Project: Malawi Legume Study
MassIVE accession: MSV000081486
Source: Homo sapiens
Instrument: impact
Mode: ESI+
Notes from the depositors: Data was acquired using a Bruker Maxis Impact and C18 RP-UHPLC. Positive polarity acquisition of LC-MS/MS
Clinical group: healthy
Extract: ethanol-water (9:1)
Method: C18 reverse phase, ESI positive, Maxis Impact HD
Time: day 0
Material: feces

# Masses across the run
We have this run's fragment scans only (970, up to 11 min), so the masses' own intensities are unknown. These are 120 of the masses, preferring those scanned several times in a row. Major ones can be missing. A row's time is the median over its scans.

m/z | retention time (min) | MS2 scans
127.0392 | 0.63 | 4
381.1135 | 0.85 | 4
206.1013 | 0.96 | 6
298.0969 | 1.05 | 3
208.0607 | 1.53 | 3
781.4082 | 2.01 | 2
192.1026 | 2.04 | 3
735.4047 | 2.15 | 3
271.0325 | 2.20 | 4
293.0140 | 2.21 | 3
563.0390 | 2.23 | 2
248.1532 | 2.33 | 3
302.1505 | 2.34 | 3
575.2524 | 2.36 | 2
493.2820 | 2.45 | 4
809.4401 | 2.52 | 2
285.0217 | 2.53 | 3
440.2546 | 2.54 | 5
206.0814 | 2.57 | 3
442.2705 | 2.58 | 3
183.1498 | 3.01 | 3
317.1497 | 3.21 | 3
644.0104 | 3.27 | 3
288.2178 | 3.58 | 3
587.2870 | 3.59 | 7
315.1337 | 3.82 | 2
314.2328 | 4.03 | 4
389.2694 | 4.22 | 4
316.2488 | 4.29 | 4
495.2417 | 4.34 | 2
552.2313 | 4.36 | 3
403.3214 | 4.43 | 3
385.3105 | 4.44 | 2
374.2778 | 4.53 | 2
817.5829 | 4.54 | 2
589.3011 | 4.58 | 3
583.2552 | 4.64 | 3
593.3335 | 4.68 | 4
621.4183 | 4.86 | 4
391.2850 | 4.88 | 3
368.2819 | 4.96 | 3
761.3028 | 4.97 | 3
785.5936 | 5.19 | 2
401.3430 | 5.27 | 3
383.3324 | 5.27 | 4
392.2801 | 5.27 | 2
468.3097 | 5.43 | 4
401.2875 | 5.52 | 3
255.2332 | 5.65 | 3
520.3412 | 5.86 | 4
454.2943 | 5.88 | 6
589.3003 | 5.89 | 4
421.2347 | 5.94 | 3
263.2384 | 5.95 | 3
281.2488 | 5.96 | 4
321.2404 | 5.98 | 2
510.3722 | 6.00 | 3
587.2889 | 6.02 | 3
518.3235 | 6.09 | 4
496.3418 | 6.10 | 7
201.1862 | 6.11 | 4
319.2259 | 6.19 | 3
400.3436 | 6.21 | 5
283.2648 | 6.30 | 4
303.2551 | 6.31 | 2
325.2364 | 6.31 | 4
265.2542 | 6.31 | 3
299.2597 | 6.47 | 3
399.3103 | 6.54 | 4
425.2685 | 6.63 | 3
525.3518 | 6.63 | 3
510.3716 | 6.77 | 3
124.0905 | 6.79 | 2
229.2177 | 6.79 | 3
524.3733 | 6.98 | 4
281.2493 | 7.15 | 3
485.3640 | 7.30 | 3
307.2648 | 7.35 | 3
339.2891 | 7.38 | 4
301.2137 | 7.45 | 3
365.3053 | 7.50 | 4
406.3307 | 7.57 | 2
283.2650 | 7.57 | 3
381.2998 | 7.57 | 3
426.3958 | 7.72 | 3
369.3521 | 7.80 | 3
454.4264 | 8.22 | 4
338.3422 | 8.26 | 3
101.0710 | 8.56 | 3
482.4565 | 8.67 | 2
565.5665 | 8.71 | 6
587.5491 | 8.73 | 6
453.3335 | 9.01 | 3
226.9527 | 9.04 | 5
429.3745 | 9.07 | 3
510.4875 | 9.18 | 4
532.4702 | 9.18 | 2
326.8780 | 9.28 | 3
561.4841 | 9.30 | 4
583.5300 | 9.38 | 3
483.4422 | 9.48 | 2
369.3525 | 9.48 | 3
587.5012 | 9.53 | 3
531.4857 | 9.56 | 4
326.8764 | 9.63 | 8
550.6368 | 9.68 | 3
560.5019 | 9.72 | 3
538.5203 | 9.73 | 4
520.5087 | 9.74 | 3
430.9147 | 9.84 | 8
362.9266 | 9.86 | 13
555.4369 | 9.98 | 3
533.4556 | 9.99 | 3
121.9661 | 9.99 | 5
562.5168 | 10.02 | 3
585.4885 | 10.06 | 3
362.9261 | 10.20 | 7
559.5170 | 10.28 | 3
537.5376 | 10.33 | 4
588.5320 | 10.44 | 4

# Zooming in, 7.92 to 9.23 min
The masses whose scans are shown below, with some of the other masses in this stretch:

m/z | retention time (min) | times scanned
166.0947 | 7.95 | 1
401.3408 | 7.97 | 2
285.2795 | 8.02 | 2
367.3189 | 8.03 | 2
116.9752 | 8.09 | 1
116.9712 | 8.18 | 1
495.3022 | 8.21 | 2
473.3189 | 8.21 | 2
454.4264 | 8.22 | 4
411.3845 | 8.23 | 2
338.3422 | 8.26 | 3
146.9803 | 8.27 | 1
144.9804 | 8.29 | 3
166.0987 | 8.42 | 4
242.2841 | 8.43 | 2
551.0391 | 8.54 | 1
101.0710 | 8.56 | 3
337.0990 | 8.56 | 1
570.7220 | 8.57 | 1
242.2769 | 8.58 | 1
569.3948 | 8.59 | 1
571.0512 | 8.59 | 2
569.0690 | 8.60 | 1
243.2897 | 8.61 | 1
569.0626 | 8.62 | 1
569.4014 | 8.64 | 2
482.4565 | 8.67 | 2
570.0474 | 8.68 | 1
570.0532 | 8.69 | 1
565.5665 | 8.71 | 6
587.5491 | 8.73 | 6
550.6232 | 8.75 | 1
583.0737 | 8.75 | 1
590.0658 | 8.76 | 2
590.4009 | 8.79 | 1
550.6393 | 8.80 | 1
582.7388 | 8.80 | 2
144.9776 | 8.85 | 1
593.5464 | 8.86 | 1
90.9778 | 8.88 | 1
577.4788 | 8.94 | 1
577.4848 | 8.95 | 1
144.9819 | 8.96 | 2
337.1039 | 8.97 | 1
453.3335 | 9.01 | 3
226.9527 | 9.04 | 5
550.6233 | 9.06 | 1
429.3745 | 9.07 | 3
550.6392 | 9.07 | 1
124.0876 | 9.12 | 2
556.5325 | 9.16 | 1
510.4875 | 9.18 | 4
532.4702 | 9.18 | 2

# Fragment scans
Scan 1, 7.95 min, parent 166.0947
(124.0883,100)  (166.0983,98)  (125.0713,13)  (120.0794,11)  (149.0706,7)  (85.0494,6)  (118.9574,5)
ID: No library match. Formula candidates: C6H13N3NaO+ 0.30.

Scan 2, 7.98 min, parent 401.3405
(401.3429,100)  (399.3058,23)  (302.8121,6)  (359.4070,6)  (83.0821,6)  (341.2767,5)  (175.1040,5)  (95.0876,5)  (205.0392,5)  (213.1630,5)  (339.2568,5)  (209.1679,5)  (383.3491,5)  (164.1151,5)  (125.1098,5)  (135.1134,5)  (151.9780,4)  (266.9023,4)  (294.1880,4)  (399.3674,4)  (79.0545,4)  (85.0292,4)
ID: Ion formula probably C27H45O2+. A better scan would help confirm this.

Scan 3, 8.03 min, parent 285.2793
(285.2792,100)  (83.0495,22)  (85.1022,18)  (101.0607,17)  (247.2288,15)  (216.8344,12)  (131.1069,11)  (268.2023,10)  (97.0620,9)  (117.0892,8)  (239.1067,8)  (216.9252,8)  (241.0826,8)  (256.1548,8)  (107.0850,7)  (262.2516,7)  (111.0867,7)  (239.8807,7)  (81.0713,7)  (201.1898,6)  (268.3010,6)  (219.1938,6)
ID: Ion formula probably C18H37O2+.

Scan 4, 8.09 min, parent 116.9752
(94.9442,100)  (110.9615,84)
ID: Reads as inorganic or metal-containing ion. A better scan would help confirm this. Confidence 0.72.

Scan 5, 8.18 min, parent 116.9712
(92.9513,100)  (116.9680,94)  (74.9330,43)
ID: Reads as inorganic or metal-containing ion. A better scan would help confirm this. Confidence 0.73.

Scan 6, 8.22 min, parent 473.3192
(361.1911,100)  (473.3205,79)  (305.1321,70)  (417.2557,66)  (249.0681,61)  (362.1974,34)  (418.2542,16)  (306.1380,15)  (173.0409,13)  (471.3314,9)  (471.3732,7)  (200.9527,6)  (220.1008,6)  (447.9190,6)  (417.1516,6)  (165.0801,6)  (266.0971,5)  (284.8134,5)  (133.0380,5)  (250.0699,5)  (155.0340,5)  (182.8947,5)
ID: C29H46O3P+; most likely C29H45O3P as [M+H]+. No structure assigned. Confidence 0.91.
Peak assignments: m/z 249.0681 C13H14O3P+; m/z 305.1321 C17H22O3P+; m/z 417.2557 C25H38O3P+ (loss of C4H8); m/z 473.3205 C29H46O3P+ precursor
Ranked candidates for C29H45O3P [M+H]+: CC(C)(C)c1ccc(OP(C)(=O)Oc2ccc(C(C)(C)C)cc2C(C)(C)C)c(C(C)(C)C)c1: 0.25; bis(2,4-ditert-butylphenyl) methyl phosphite, COP(Oc1ccc(C(C)(C)C)cc1C(C)(C)C)Oc1ccc(C(C)(C)C)cc1C(C)(C)C: 0.14; Cc1cc(C(C)(C)C)c(OP(O)Oc2ccc(C(C)(C)C)cc2C(C)(C)C)c(C(C)(C)C)c1: 0.11; none of these: 0.50

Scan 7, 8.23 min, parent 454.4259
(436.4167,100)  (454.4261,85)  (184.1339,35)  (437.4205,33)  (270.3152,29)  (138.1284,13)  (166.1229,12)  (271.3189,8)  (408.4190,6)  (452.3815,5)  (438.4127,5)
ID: Tentatively 10-(octadecylamino)-10-oxodecanoic acid, CCCCCCCCCCCCCCCCCCNC(=O)CCCCCCCCC(=O)O or a related isomer (C28H55NO3, [M+H]+). Confidence 0.66. Likely class: Fatty Acyls.
Peak assignments: m/z 138.1284 C9H16N+; m/z 166.1229 C10H16NO+; m/z 184.1339 C10H18NO2+; m/z 270.3152 C18H40N+; m/z 408.4190 C27H54NO+ (loss of CH2O2); m/z 436.4167 C28H54NO2+ (loss of H2O); m/z 454.4261 C28H56NO3+ precursor

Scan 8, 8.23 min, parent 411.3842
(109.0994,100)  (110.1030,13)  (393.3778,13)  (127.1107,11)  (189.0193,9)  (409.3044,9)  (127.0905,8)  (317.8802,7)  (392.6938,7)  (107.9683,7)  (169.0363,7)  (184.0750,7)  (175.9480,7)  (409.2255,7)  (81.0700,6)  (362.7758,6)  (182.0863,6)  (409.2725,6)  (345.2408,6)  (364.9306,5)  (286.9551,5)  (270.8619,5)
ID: The ion is C26H51O3+. A better scan would help confirm this. Some main peaks are unassigned, so the spectrum may be mixed.

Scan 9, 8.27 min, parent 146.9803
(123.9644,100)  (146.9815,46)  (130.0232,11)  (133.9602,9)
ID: Reads as inorganic or metal-containing ion. Confidence 0.80.

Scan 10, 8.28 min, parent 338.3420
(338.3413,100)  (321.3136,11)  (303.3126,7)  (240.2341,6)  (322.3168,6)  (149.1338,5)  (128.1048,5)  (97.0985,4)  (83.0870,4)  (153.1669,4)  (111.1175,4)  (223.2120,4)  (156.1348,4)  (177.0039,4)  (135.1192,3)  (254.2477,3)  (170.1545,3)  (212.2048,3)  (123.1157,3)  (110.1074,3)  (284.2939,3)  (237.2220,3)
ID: The ion is C22H44NO+.

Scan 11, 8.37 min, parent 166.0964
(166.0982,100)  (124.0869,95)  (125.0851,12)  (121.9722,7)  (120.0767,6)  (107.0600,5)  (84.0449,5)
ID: C8H12N3O+; most likely C8H11N3O as [M+H]+. No structure assigned. Confidence 0.83.
Peak assignments: m/z 84.0449 C4H6NO+ (loss of C4H6N2); m/z 107.0600 C6H7N2+ (loss of C2H5NO); m/z 124.0869 C6H10N3+ (loss of C2H2O); m/z 166.0982 C8H12N3O+ precursor

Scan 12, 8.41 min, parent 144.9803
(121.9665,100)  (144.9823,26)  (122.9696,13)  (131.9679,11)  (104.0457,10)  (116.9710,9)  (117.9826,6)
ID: Reads as inorganic or metal-containing ion. Confidence 0.80.

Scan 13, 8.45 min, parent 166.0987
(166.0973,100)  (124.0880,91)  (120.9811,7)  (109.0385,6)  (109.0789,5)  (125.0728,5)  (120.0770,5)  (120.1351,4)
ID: C8H12N3O+; most likely C8H11N3O as [M+H]+. No structure assigned. Confidence 0.83.
Peak assignments: m/z 124.0880 C6H10N3+ (loss of C2H2O); m/z 125.0728 C6H9N2O+ (loss of C2H3N); m/z 166.0973 C8H12N3O+ precursor

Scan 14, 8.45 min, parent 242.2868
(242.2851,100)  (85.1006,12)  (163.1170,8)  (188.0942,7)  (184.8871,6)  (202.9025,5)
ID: Ion formula probably C16H36N+.

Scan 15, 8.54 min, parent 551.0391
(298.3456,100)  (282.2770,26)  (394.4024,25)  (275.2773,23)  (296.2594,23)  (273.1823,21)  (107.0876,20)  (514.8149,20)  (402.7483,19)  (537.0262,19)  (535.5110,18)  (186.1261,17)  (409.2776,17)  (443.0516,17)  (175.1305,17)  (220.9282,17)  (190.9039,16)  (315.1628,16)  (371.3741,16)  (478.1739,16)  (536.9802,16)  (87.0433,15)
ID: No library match. No confident formula. Small ions: 107.0876 C8H11+, 87.0433 C4H7O2+.

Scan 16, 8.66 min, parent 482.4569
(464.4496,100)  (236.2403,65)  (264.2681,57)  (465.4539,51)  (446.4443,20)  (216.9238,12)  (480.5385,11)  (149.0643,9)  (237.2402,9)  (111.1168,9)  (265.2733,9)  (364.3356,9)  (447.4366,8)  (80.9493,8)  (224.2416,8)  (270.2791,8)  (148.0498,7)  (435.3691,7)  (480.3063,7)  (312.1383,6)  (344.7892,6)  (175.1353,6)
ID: [M+H]+ of Cer 30:1;O2, C30H59NO3 (rule-based lipid annotation).
Peak assignments: m/z 111.1168 C8H15+; m/z 175.1353 C9H19O3+; m/z 236.2403 C16H30N+; m/z 264.2681 C18H34N+; m/z 270.2791 C17H36NO+; m/z 464.4496 C30H58NO2+ (loss of H2O)

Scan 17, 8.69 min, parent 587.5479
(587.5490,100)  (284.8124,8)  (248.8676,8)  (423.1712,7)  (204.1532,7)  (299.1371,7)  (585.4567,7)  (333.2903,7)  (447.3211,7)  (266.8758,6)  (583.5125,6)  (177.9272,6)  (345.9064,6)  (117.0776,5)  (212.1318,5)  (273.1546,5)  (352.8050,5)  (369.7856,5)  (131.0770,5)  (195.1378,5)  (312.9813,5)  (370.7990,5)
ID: Ion formula probably C36H72N2NaO2+. Another ion of the same compound would help confirm this.

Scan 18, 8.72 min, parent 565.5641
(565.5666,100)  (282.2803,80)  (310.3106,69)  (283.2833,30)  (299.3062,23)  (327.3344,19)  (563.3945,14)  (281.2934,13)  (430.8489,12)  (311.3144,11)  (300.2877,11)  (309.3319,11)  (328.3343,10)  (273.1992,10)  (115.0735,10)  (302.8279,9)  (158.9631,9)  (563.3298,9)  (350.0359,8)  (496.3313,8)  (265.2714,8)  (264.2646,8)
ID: The ion is C36H73N2O2+. A better scan would help confirm this.

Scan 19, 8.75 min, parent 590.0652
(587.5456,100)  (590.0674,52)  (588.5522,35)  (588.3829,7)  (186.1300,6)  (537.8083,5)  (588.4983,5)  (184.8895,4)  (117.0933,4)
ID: Reads as inorganic or metal-containing ion. Confidence 0.80.

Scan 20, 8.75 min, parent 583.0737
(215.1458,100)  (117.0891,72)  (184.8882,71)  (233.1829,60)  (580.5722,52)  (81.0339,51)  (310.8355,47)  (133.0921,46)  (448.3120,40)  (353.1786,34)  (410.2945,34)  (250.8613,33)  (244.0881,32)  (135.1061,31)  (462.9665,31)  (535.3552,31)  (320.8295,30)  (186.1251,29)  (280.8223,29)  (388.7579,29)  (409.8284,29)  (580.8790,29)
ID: Reads as inorganic or metal-containing ion. A better scan would help confirm this. Confidence 0.78.

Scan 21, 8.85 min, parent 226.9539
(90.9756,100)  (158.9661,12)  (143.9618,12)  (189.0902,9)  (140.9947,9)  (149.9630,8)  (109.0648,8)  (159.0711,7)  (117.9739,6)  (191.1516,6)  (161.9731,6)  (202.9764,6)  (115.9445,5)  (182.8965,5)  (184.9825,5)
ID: Reads as salt cluster ion. Confidence 0.97.

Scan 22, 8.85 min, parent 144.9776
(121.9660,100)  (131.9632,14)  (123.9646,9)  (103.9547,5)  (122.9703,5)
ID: Reads as inorganic or metal-containing ion. Confidence 0.80.

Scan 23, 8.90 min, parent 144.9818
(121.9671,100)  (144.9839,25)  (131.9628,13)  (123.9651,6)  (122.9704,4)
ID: Reads as inorganic or metal-containing ion. Confidence 0.80.

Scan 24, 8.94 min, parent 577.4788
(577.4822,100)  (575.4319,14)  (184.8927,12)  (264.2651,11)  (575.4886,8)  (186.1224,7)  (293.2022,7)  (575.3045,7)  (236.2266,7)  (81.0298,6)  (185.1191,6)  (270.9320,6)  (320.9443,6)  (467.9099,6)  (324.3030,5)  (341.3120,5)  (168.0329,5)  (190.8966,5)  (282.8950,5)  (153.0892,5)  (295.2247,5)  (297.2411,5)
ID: Ion formula probably C36H65O5+. A better scan would help confirm this.

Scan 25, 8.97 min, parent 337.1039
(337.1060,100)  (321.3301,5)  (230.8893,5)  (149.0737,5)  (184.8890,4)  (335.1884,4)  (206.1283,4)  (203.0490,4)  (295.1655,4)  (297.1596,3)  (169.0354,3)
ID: Ion formula probably C18H18NaO5+. A better scan would help confirm this.

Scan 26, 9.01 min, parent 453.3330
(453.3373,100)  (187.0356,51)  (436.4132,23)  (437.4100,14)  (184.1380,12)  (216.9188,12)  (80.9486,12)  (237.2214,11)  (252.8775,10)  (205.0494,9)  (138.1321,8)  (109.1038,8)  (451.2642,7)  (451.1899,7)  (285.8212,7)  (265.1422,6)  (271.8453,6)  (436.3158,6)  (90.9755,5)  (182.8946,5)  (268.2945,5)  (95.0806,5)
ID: Ion formula probably C28H46NaO3+. A better scan would help confirm this.

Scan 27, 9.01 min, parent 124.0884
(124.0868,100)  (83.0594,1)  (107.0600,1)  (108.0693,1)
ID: Ion formula probably C6H10N3+. Confidence 0.73.
Peak assignments: m/z 83.0594 C4H7N2+ (loss of C2H3N); m/z 107.0600 C6H7N2+ (loss of NH3); m/z 124.0868 C6H10N3+ precursor

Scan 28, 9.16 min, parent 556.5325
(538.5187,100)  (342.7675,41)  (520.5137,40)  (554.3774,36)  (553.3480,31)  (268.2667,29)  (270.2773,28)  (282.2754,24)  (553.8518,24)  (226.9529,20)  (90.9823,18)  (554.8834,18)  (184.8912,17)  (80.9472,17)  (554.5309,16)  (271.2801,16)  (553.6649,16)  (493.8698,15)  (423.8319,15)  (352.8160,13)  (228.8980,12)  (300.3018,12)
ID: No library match. No confident formula. Precursor loses 2 H2O to 520.5137.

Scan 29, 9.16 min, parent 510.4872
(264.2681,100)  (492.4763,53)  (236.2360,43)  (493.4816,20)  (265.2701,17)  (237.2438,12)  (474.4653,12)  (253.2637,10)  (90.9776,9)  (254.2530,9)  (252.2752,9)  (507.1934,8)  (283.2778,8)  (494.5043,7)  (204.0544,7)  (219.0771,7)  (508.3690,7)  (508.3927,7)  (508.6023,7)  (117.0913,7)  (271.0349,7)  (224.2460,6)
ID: C32H64NO3+; most likely C32H63NO3 as [M+H]+. No structure assigned. A better scan would help confirm this. Confidence 0.84.
Peak assignments: m/z 117.0913 C6H13O2+; m/z 264.2681 C18H34N+; m/z 474.4653 C32H60NO+ (loss of 2 H2O); m/z 492.4763 C32H62NO2+ (loss of H2O)

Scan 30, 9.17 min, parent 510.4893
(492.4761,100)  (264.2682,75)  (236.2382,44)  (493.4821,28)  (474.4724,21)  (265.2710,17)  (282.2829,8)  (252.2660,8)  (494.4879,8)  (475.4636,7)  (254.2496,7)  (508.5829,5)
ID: [M+H]+ of Cer 32:1;O2, C32H63NO3 (rule-based lipid annotation).
Peak assignments: m/z 236.2382 C16H30N+; m/z 254.2496 C16H32NO+; m/z 264.2682 C18H34N+; m/z 282.2829 C18H36NO+; m/z 474.4724 C32H60NO+ (loss of 2 H2O); m/z 492.4761 C32H62NO2+ (loss of H2O)

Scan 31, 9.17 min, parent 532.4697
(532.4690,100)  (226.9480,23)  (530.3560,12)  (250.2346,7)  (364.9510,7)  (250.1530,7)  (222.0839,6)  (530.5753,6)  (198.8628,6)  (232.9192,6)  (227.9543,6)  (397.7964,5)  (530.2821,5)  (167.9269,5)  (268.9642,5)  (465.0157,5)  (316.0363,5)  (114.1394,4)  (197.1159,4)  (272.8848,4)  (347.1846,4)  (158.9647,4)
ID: Elutes with scan 30, and together they fit one molecule, C32H63NO3, as [M+H]+ there and [M+Na]+ here. So this ion is probably C32H63NNaO3+.

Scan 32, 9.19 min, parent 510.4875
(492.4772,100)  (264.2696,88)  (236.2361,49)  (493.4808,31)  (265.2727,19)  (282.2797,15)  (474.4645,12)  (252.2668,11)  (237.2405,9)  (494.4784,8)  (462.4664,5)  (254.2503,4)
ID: Fragments are those of a ceramide. Mass fits Cer 32:1;O2, C32H63NO3, as [M+H]+. Sum composition; the individual chains are not resolved.
Peak assignments: m/z 254.2503 C16H32NO+; m/z 264.2696 C18H34N+; m/z 282.2797 C18H36NO+; m/z 462.4664 C31H60NO+ (loss of CH4O2); m/z 492.4772 C32H62NO2+ (loss of H2O)

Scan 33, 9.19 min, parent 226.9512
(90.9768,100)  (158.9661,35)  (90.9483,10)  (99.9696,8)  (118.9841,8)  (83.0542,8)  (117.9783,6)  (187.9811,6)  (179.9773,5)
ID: Reads as salt cluster ion. A better scan would help confirm this. Confidence 0.95.

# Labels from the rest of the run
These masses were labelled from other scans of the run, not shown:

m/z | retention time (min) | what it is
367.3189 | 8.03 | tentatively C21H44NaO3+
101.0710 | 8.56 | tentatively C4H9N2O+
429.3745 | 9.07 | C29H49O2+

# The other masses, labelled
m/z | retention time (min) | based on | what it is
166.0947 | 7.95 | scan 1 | unlabelled
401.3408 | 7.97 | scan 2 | tentatively C27H45O2+
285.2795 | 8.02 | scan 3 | tentatively C18H37O2+
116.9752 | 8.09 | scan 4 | probably an inorganic or metal-containing ion
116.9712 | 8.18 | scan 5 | probably an inorganic or metal-containing ion
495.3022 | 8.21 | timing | probably [M+Na]+ of the molecule that gives 473.3189 (C29H45O3P)
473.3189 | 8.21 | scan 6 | probably C29H45O3P [M+H]+
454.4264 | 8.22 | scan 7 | tentatively 10-(octadecylamino)-10-oxodecanoic acid or an isomer, C28H55NO3 [M+H]+, usually a lab contaminant
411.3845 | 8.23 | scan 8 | probably C26H51O3+ (the spectrum may be mixed)
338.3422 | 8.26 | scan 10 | probably C22H44NO+
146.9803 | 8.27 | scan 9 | probably an inorganic or metal-containing ion
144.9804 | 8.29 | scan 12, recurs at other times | probably an inorganic or metal-containing ion (perhaps background, or a peak's tail)
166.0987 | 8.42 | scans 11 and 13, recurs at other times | probably C8H11N3O [M+H]+ (perhaps background, or a peak's tail)
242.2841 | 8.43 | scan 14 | tentatively C16H36N+
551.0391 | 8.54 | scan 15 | unlabelled
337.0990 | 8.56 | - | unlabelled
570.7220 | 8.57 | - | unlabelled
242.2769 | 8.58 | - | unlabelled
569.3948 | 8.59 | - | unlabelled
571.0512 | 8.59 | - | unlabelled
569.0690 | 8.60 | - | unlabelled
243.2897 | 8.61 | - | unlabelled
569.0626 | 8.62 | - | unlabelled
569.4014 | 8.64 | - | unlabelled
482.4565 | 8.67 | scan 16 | Cer 30:1;O2, C30H59NO3 [M+H]+
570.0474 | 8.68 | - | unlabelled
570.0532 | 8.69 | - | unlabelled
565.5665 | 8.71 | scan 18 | probably C36H73N2O2+
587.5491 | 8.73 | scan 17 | tentatively C36H72N2NaO2+
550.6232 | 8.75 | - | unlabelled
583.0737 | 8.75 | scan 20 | probably an inorganic or metal-containing ion
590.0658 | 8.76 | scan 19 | probably an inorganic or metal-containing ion
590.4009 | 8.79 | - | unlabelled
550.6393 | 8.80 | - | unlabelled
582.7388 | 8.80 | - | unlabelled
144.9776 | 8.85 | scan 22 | probably an inorganic or metal-containing ion
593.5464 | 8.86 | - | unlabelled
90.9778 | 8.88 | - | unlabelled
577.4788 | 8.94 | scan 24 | tentatively C36H65O5+
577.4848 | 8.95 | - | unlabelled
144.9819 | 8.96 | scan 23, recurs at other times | probably an inorganic or metal-containing ion (perhaps background, or a peak's tail)
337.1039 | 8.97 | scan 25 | tentatively C18H18NaO5+
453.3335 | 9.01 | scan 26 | tentatively C28H46NaO3+
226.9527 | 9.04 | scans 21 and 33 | probably a salt cluster ion
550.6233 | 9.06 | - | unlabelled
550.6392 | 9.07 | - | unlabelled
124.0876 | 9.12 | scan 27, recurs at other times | tentatively C6H10N3+ (perhaps background, or a peak's tail)
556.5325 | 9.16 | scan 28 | unlabelled
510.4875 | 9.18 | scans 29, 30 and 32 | Cer 32:1;O2, C32H63NO3 [M+H]+
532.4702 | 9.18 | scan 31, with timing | probably [M+Na]+ of the molecule that gives 510.4875 (Cer 32:1;O2)

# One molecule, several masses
- At 8.21 min, 2 masses probably come from one molecule, C29H45O3P: 473.3189 [M+H]+ and 495.3022 [M+Na]+.
- At 9.18 min, 2 masses probably come from one molecule, Cer 32:1;O2 (C32H63NO3): 510.4875 [M+H]+ and 532.4702 [M+Na]+.